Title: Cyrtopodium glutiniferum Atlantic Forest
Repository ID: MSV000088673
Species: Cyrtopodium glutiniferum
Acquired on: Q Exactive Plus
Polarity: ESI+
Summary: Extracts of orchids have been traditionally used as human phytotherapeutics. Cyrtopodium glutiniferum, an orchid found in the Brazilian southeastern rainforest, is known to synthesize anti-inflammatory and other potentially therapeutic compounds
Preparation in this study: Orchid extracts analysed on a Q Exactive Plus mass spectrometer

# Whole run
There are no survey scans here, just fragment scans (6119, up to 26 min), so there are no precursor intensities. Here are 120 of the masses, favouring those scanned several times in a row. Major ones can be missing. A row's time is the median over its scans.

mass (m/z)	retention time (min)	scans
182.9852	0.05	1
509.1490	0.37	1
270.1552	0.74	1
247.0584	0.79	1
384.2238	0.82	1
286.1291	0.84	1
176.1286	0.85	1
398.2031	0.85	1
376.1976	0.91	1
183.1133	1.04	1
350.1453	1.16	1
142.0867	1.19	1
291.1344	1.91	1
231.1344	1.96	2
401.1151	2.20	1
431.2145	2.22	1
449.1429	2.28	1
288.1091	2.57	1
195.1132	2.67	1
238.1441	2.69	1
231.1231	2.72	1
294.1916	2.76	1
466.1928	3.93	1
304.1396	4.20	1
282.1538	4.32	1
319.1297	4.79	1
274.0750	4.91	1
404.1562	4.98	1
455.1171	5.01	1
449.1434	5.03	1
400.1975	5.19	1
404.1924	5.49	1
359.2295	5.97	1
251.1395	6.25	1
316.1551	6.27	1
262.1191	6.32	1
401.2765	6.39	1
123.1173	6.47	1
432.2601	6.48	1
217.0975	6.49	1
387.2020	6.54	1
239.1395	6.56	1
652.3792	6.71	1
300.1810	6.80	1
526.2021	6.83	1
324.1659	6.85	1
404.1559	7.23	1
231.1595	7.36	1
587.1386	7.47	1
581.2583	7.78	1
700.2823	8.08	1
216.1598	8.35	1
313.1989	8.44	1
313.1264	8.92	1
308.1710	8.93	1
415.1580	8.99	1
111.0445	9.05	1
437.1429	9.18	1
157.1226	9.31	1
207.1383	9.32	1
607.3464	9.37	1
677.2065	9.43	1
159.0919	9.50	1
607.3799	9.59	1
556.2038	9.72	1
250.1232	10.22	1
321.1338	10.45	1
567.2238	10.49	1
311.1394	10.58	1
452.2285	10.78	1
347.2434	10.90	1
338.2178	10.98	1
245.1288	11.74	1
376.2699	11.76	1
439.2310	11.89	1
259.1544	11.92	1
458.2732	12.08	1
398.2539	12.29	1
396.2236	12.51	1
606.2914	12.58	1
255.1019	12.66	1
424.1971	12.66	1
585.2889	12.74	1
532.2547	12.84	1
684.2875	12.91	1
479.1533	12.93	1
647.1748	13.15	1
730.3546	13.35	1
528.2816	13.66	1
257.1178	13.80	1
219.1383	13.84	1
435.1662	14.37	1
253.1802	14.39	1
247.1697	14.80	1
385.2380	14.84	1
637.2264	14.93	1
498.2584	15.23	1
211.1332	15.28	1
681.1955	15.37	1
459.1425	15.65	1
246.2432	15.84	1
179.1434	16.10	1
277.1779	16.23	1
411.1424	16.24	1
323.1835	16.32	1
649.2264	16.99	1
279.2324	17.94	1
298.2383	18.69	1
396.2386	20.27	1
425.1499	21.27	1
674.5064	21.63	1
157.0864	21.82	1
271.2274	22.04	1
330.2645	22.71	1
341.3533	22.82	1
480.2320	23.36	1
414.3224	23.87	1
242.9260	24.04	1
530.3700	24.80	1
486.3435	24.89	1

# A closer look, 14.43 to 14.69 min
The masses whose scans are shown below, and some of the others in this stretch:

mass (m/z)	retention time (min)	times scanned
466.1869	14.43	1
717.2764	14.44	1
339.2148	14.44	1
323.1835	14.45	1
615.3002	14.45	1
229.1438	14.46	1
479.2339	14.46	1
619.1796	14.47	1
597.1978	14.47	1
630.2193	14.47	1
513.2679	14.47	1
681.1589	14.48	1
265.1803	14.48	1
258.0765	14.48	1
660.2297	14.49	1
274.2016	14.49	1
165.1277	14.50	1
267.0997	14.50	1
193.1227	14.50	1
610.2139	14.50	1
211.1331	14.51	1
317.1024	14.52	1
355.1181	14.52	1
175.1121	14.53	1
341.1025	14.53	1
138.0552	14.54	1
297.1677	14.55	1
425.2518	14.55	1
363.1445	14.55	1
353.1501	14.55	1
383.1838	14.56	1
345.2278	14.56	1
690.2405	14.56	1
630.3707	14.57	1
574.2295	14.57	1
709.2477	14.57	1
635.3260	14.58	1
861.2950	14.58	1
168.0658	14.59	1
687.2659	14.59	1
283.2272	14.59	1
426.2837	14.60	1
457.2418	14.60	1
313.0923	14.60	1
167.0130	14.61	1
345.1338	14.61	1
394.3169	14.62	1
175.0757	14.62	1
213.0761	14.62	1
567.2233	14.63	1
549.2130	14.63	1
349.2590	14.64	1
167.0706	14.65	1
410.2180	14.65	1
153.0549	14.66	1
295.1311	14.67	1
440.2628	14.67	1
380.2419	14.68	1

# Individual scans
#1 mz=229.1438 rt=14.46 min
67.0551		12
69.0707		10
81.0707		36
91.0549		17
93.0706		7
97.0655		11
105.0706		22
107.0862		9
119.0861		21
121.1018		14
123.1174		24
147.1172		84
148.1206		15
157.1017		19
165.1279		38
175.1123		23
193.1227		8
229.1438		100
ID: [M+H]+ of FA 12:2;O2, C12H20O4; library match, given at the level the spectrum supports. Only the carbons, unsaturation and extra oxygens of the chain are known.
Assigned peaks:
- 229.1438 = C12H21O4+ (precursor)
- 193.1227 = C12H17O2+ (loss of 2 H2O)
- 175.1123 = C12H15O+ (loss of 3 H2O)
- 165.1279 = C11H17O+ (loss of CH2O2 + H2O)
- 157.1017 = C12H13+
- 147.1172 = C11H15+
- 123.1174 = C9H15+
- 121.1018 = C9H13+
- 119.0861 = C9H11+
- 107.0862 = C8H11+
- 105.0706 = C8H9+
- 97.0655 = C6H9O+
- 93.0706 = C7H9+
- 91.0549 = C7H7+
- 81.0707 = C6H9+
- 69.0707 = C5H9+
- 67.0551 = C5H7+

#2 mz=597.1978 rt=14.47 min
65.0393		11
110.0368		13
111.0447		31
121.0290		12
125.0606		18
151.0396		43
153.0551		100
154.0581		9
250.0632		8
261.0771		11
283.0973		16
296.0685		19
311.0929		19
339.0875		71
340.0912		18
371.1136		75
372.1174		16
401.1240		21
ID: Best ion formula, uncertain: C31H33O12+. Confidence 0.82.
Assigned peaks:
- 371.1136 = C20H19O7+
- 339.0875 = C19H15O6+
- 311.0929 = C18H15O5+
- 283.0973 = C17H15O4+
- 261.0771 = C14H13O5+
- 153.0551 = C8H9O3+
- 151.0396 = C8H7O3+
- 125.0606 = C7H9O2+
- 121.0290 = C7H5O2+
- 111.0447 = C6H7O2+
- 110.0368 = C6H6O2+•
- 65.0393 = C5H5+

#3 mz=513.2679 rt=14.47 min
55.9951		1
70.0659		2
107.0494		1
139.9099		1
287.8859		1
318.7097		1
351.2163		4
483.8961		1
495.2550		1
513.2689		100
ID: Neutral losses: C6H10O5 to 351.2163. Low-mass fragments fit 107.0494 C7H7O+, 70.0659 C4H8N+. Often a marker: 70.0659 (proline immonium); isomers are possible.

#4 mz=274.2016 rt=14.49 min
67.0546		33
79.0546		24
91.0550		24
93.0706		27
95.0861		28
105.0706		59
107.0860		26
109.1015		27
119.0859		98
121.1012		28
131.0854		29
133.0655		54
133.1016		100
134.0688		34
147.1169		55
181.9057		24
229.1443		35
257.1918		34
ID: Best ion formula, uncertain: C14H28NO4+. Confidence 0.78.
Assigned peaks:
- 229.1443 = C12H21O4+ (loss of C2H7N)
- 147.1169 = C11H15+
- 133.1016 = C10H13+
- 133.0655 = C9H9O+
- 131.0854 = C10H11+
- 121.1012 = C9H13+
- 119.0859 = C9H11+
- 109.1015 = C8H13+
- 107.0860 = C8H11+
- 105.0706 = C8H9+
- 95.0861 = C7H11+
- 93.0706 = C7H9+
- 91.0550 = C7H7+
- 79.0546 = C6H7+
- 67.0546 = C5H7+

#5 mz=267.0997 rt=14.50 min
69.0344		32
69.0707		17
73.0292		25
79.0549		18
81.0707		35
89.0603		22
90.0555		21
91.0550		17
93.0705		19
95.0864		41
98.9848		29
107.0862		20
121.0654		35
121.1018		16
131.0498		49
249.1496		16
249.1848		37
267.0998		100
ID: Comes out with scan 1, and together they fit one molecule, C12H20O4, as [M+H]+ there and [M+K]+ here. A weak lead: FA 12:2;O2, C12H20O4, [M+K]+. This ion alone may not settle the call. Confidence 0.64.
Assigned peaks:
- 267.0998 = C12H20KO4+ (precursor)
- 131.0498 = C9H7O+
- 121.1018 = C9H13+
- 121.0654 = C8H9O+
- 107.0862 = C8H11+
- 98.9848 = C2H4KO2+
- 95.0864 = C7H11+
- 93.0705 = C7H9+
- 91.0550 = C7H7+
- 89.0603 = C4H9O2+
- 81.0707 = C6H9+
- 79.0549 = C6H7+
- 73.0292 = C3H5O2+
- 69.0707 = C5H9+
- 69.0344 = C4H5O+

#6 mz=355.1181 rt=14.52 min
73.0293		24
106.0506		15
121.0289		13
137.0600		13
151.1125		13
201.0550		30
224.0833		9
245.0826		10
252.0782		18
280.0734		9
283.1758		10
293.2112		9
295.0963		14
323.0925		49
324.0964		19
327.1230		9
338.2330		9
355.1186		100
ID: Ion formula C20H19O6+; adduct and structure open. Confidence 1.00.
Assigned peaks:
- 355.1186 = C20H19O6+ (precursor)
- 323.0925 = C19H15O5+ (loss of CH4O)
- 245.0826 = C14H13O4+
- 201.0550 = C12H9O3+
- 137.0600 = C8H9O2+
- 121.0289 = C7H5O2+
- 73.0293 = C3H5O2+

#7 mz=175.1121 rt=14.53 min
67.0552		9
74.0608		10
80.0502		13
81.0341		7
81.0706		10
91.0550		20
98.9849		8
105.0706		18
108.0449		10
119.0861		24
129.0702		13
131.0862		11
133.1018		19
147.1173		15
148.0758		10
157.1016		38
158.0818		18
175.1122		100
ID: Ion formula C12H15O+; adduct and structure open. Possibly formed in the source. Confidence 1.00.
Assigned peaks:
- 175.1122 = C12H15O+ (precursor)
- 157.1016 = C12H13+ (loss of H2O)
- 147.1173 = C11H15+ (loss of CO)
- 133.1018 = C10H13+ (loss of C2H2O)
- 131.0862 = C10H11+ (loss of C2H4O)
- 129.0702 = C10H9+ (loss of C2H6O)
- 119.0861 = C9H11+ (loss of C3H4O)
- 105.0706 = C8H9+ (loss of C4H6O)
- 91.0550 = C7H7+ (loss of C5H8O)
- 81.0706 = C6H9+ (loss of C6H6O)
- 81.0341 = C5H5O+ (loss of C7H10)
- 67.0552 = C5H7+

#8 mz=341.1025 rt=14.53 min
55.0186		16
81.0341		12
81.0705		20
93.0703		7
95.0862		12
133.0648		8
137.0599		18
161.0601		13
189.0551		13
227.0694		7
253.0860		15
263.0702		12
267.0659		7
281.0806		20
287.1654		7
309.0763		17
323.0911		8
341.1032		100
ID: Ion formula C19H17O6+; adduct and structure open. Confidence 0.91.
Assigned peaks:
- 341.1032 = C19H17O6+ (precursor)
- 267.0659 = C16H11O4+ (loss of C3H6O2)
- 189.0551 = C11H9O3+
- 161.0601 = C10H9O2+
- 137.0599 = C8H9O2+
- 133.0648 = C9H9O+
- 95.0862 = C7H11+
- 93.0703 = C7H9+
- 81.0705 = C6H9+
- 81.0341 = C5H5O+
- 55.0186 = C3H3O+

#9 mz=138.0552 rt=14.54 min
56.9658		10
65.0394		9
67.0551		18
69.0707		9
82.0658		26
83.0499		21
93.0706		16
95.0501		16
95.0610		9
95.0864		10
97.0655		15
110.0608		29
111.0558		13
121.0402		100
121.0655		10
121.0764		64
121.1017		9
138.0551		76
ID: Best ion formula, uncertain: C7H8NO2+.

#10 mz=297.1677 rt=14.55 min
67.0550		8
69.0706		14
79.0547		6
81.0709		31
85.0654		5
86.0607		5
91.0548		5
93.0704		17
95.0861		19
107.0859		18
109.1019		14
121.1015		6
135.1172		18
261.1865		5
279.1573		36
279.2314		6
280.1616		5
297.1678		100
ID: Best ion formula, uncertain: C14H26NaO5+. This ion alone may not settle the call. Confidence 0.80.
Assigned peaks:
- 297.1678 = C14H26NaO5+ (precursor)
- 279.1573 = C14H24NaO4+ (loss of H2O)
- 135.1172 = C10H15+
- 121.1015 = C9H13+
- 109.1019 = C8H13+
- 107.0859 = C8H11+
- 95.0861 = C7H11+
- 93.0704 = C7H9+
- 91.0548 = C7H7+
- 85.0654 = C5H9O+
- 81.0709 = C6H9+
- 79.0547 = C6H7+
- 69.0706 = C5H9+
- 67.0550 = C5H7+

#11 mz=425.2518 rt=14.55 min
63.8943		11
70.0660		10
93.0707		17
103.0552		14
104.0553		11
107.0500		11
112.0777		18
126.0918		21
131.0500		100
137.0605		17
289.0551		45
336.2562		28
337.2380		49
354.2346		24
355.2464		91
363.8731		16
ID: Low-mass fragments fit 137.0605 C8H9O2+, 126.0918 C7H12NO+, 107.0500 C7H7O+, 103.0552 C8H7+, 93.0707 C7H9+, 70.0660 C4H8N+.

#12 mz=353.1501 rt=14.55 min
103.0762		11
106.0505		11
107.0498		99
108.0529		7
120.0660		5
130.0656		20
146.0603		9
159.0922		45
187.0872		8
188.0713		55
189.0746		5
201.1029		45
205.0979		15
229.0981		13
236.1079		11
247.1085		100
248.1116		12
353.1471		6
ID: Ion formula C20H21N2O4+; adduct and structure open. Confidence 0.95.
Assigned peaks:
- 247.1085 = C13H15N2O3+
- 236.1079 = C16H14NO+
- 229.0981 = C13H13N2O2+
- 205.0979 = C11H13N2O2+
- 201.1029 = C12H13N2O+
- 188.0713 = C11H10NO2+
- 187.0872 = C11H11N2O+
- 159.0922 = C10H11N2+
- 146.0603 = C9H8NO+
- 130.0656 = C9H8N+
- 120.0660 = C4H10NO3+
- 107.0498 = C7H7O+
- 106.0505 = C3H8NO3+
- 103.0762 = C5H11O2+

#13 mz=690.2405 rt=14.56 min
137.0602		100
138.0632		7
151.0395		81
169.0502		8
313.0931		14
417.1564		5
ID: Ion C33H40NO15+, likely [M+NH4]+ of C33H36O15; structure open. Confidence 0.94. Class: Tannins.
Assigned peaks:
- 417.1564 = C22H25O8+
- 313.0931 = C14H17O8+
- 169.0502 = C8H9O4+
- 151.0395 = C8H7O3+
- 137.0602 = C8H9O2+

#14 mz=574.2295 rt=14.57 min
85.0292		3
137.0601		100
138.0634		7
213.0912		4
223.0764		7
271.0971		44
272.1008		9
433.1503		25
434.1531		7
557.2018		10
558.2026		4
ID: Ion C29H36NO11+, likely [M+NH4]+ of C29H32O11; structure open. Confidence 0.98.
Assigned peaks:
- 271.0971 = C16H15O4+
- 223.0764 = C15H11O2+
- 213.0912 = C14H13O2+
- 137.0601 = C8H9O2+

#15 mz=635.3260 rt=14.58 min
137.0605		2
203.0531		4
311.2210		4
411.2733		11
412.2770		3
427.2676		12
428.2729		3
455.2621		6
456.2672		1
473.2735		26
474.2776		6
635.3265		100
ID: Ion C28H52NaO14+, likely [M+Na]+ of C28H52O14; structure open. Confidence 0.96.
Ranked candidates for C28H52O14 [M+Na]+:
- 0.06 CC(CCCCCCCCCCCC(CC(=O)O)OC1OC(CO)C(O)C(O)C1O)OC1OC(CO)C(O)C(O)C1O (in silico)
- 0.05 O=C(O)C(O)CCCCCCCCCCCCCCOC1OC(CO)C(OC2OC(CO)C(O)C(O)C2O)C(O)C1O
- 0.04 O=C(O)CCCCCCCCCCCCCC(O)COC1OC(CO)C(OC2OC(CO)C(O)C(O)C2O)C(O)C1O
- 0.85 something else
Assigned peaks:
- 635.3265 = C28H52NaO14+ (precursor)
- 473.2735 = C22H42NaO9+
- 411.2733 = C21H40NaO6+
- 311.2210 = C16H32NaO4+
- 203.0531 = C6H12NaO6+
- 137.0605 = C8H9O2+

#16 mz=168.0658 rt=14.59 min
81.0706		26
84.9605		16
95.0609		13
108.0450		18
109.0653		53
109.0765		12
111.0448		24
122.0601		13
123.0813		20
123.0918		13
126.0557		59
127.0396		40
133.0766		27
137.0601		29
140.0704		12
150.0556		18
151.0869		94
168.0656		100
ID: Ion formula C8H10NO3+; adduct and structure open. Confidence 1.00.
Assigned peaks:
- 168.0656 = C8H10NO3+ (precursor)
- 150.0556 = C8H8NO2+ (loss of H2O)
- 140.0704 = C7H10NO2+ (loss of CO)
- 127.0396 = C6H7O3+ (loss of C2H3N)
- 126.0557 = C6H8NO2+ (loss of C2H2O)
- 122.0601 = C7H8NO+ (loss of CH2O2)
- 111.0448 = C6H7O2+ (loss of C2H3NO)
- 109.0653 = C7H9O+ (loss of CHNO2)
- 108.0450 = C6H6NO+ (loss of C2H4O2)
- 81.0706 = C6H9+ (loss of C2HNO3)

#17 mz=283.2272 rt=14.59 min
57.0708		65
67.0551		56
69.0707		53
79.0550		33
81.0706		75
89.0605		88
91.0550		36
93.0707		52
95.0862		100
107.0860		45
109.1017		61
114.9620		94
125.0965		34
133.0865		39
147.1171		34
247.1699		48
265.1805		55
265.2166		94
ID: Ion C17H31O3+, likely [M+H]+ of C17H30O3; structure open. Confidence 0.94.
Assigned peaks:
- 147.1171 = C11H15+
- 125.0965 = C8H13O+
- 109.1017 = C8H13+
- 107.0860 = C8H11+
- 95.0862 = C7H11+
- 93.0707 = C7H9+
- 91.0550 = C7H7+
- 81.0706 = C6H9+
- 79.0550 = C6H7+
- 69.0707 = C5H9+
- 67.0551 = C5H7+
- 57.0708 = C4H9+

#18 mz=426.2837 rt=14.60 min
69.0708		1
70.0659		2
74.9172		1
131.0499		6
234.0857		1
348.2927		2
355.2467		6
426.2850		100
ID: Best ion formula, uncertain: C21H41NNaO6+. This scan alone may not settle the call. Confidence 0.79.
Assigned peaks:
- 426.2850 = C21H41NNaO6+ (precursor)
- 355.2467 = C18H36NaO5+ (loss of C3H5NO)
- 131.0499 = C9H7O+
- 70.0659 = C4H8N+
- 69.0708 = C5H9+

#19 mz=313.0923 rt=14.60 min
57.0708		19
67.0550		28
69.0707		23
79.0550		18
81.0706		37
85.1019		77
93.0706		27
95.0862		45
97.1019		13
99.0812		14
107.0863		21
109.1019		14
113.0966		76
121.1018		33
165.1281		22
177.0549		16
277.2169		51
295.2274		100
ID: Best ion formula, uncertain: C14H17O8+. The call may need more than this one scan. Confidence 0.79.
Ranked candidates for C14H16O8 [M+H]+:
- 0.26 O=C(OC1CC(O)(C(=O)O)CC(O)C1O)c1ccc(O)cc1
- 0.74 something else
Assigned peaks:
- 177.0549 = C10H9O3+
- 121.1018 = C9H13+
- 113.0966 = C7H13O+
- 109.1019 = C8H13+
- 107.0863 = C8H11+
- 99.0812 = C6H11O+
- 97.1019 = C7H13+
- 95.0862 = C7H11+
- 93.0706 = C7H9+
- 85.1019 = C6H13+
- 81.0706 = C6H9+
- 79.0550 = C6H7+
- 69.0707 = C5H9+
- 67.0550 = C5H7+
- 57.0708 = C4H9+

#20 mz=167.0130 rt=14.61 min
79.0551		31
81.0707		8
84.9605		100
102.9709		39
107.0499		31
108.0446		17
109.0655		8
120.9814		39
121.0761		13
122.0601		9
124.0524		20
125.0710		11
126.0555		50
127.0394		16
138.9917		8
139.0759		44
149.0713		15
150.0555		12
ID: No confident match or formula.

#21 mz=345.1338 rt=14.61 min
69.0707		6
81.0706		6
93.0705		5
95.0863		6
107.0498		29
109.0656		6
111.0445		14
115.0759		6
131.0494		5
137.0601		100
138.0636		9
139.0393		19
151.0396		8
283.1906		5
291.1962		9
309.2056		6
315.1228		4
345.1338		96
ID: Ion C19H21O6+, likely [M+H]+ of C19H20O6; structure open. Confidence 0.79.
Assigned peaks:
- 345.1338 = C19H21O6+ (precursor)
- 151.0396 = C8H7O3+
- 139.0393 = C7H7O3+
- 137.0601 = C8H9O2+
- 131.0494 = C9H7O+
- 115.0759 = C6H11O2+
- 111.0445 = C6H7O2+
- 109.0656 = C7H9O+
- 107.0498 = C7H7O+
- 95.0863 = C7H11+
- 93.0705 = C7H9+
- 81.0706 = C6H9+
- 69.0707 = C5H9+

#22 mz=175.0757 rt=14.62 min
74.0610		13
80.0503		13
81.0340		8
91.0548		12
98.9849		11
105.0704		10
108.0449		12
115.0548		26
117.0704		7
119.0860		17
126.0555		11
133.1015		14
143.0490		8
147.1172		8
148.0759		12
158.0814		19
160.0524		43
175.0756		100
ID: Ion formula C11H11O2+; adduct and structure open. Possibly formed in the source. Confidence 1.00.
Assigned peaks:
- 175.0756 = C11H11O2+ (precursor)
- 160.0524 = C10H8O2+•
- 143.0490 = C10H7O+ (loss of CH4O)
- 119.0860 = C9H11+ (loss of C2O2)
- 117.0704 = C9H9+ (loss of C2H2O2)
- 115.0548 = C9H7+ (loss of C2H4O2)
- 105.0704 = C8H9+ (loss of C3H2O2)
- 91.0548 = C7H7+ (loss of C4H4O2)
- 81.0340 = C5H5O+ (loss of C6H6O)

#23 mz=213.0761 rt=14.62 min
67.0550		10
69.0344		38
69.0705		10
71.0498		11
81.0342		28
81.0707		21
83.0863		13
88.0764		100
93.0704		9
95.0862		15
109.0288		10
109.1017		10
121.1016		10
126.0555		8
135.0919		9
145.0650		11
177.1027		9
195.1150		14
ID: Ion formula C10H13O5+; adduct and structure open. Confidence 0.98.
Assigned peaks:
- 109.0288 = C6H5O2+
- 95.0862 = C7H11+
- 93.0704 = C7H9+
- 83.0863 = C6H11+
- 81.0707 = C6H9+
- 81.0342 = C5H5O+
- 71.0498 = C4H7O+
- 69.0705 = C5H9+
- 69.0344 = C4H5O+
- 67.0550 = C5H7+

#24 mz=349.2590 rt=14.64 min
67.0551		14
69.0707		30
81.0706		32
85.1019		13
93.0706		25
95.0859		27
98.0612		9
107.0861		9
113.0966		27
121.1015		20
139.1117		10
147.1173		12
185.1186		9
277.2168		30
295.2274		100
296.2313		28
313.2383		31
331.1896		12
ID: Ion C18H37O6+, likely [M+H]+ of C18H36O6; structure open. Confidence 0.98.
Assigned peaks:
- 313.2383 = C18H33O4+ (loss of 2 H2O)
- 277.2168 = C18H29O2+
- 185.1186 = C10H17O3+
- 147.1173 = C11H15+
- 139.1117 = C9H15O+
- 121.1015 = C9H13+
- 113.0966 = C7H13O+
- 107.0861 = C8H11+
- 95.0859 = C7H11+
- 93.0706 = C7H9+
- 85.1019 = C6H13+
- 81.0706 = C6H9+
- 69.0707 = C5H9+
- 67.0551 = C5H7+

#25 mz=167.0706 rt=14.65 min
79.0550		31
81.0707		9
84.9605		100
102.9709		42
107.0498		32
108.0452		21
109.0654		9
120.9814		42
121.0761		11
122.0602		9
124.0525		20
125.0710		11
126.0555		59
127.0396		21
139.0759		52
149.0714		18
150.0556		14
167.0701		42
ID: Best ion formula, uncertain: C9H11O3+. Some main peaks are unassigned, so the spectrum may be mixed.

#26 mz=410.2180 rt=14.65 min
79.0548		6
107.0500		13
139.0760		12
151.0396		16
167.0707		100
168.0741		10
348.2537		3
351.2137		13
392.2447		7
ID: Ion C21H32NO7+, likely [M+NH4]+ of C21H28O7; structure open. Confidence 0.94.
Assigned peaks:
- 167.0707 = C9H11O3+
- 151.0396 = C8H7O3+
- 139.0760 = C8H11O2+
- 107.0500 = C7H7O+
- 79.0548 = C6H7+

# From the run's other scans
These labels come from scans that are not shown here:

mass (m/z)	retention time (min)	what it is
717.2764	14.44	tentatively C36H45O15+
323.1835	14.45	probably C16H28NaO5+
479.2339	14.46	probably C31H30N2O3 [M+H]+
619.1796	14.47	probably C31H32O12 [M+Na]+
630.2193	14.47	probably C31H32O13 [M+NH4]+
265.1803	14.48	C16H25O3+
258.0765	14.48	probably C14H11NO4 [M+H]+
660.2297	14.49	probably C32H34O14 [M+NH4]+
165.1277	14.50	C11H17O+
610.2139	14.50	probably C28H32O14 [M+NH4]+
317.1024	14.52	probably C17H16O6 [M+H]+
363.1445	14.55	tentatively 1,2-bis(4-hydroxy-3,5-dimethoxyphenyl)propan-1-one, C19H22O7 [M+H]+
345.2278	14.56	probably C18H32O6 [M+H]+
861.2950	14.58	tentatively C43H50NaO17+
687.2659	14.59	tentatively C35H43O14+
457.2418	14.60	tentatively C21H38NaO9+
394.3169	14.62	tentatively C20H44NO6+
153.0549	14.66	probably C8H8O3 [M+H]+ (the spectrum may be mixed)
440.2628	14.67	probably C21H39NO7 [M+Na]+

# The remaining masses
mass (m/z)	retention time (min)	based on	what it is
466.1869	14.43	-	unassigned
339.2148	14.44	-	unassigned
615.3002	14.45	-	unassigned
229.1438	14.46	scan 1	putatively FA 12:2;O2, C12H20O4 [M+H]+
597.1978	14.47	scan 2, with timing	probably [M+H]+ of the molecule that gives 619.1796 (C31H32O12)
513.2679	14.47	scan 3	unassigned
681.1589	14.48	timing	probably [M+K]+ of the molecule that gives 660.2297 (C32H34O14)
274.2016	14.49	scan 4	tentatively C14H28NO4+
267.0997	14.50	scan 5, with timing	probably [M+K]+ of the molecule that gives 229.1438 (putatively FA 12:2;O2)
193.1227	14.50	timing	probably [M+H-2H2O]+ of the molecule that gives 229.1438 (putatively FA 12:2;O2)
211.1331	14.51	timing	probably [M+H-H2O]+ of the molecule that gives 229.1438 (putatively FA 12:2;O2)
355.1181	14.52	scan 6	C20H19O6+
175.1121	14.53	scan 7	C12H15O+
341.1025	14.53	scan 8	C19H17O6+
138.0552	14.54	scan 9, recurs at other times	tentatively C7H8NO2+ (perhaps background, or a peak's tail)
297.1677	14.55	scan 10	tentatively C14H26NaO5+
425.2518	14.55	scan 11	unassigned
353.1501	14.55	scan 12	C20H21N2O4+
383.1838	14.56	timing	probably [M+K]+ of the molecule that gives 345.2278 (C18H32O6)
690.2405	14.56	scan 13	probably C33H36O15 [M+NH4]+
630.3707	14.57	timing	probably [M+NH4]+ of the molecule that gives 635.3260 (C28H52O14)
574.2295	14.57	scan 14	probably C29H32O11 [M+NH4]+
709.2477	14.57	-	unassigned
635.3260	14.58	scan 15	probably C28H52O14 [M+Na]+
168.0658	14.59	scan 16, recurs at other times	C8H10NO3+ (perhaps background, or a peak's tail)
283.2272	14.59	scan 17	probably C17H30O3 [M+H]+
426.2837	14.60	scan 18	tentatively C21H41NNaO6+
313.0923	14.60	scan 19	tentatively C14H17O8+
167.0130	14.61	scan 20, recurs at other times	unassigned (perhaps background, or a peak's tail)
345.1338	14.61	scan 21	probably C19H20O6 [M+H]+
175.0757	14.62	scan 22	C11H11O2+
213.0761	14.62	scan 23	C10H13O5+
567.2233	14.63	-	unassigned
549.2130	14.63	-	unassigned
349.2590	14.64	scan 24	probably C18H36O6 [M+H]+
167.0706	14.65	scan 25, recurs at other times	tentatively C9H11O3+ (the spectrum may be mixed) (perhaps background, or a peak's tail)
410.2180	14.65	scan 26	probably C21H28O7 [M+NH4]+
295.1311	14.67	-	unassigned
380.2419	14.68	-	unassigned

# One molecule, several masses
- At 14.46 min, 4 masses probably come from one molecule, putatively FA 12:2;O2 (C12H20O4): 229.1438 [M+H]+, 267.0997 [M+K]+, 211.1331 [M+H-H2O]+ and 193.1227 [M+H-2H2O]+.
- At 14.47 min, 2 masses probably come from one molecule, C31H32O12: 619.1796 [M+Na]+ and 597.1978 [M+H]+.
- At 14.49 min, 2 masses probably come from one molecule, C32H34O14: 660.2297 [M+NH4]+ and 681.1589 [M+K]+.
- At 14.56 min, 2 masses probably come from one molecule, C18H32O6: 345.2278 [M+H]+ and 383.1838 [M+K]+.
- At 14.58 min, 2 masses probably come from one molecule, C28H52O14: 635.3260 [M+Na]+ and 630.3707 [M+NH4]+.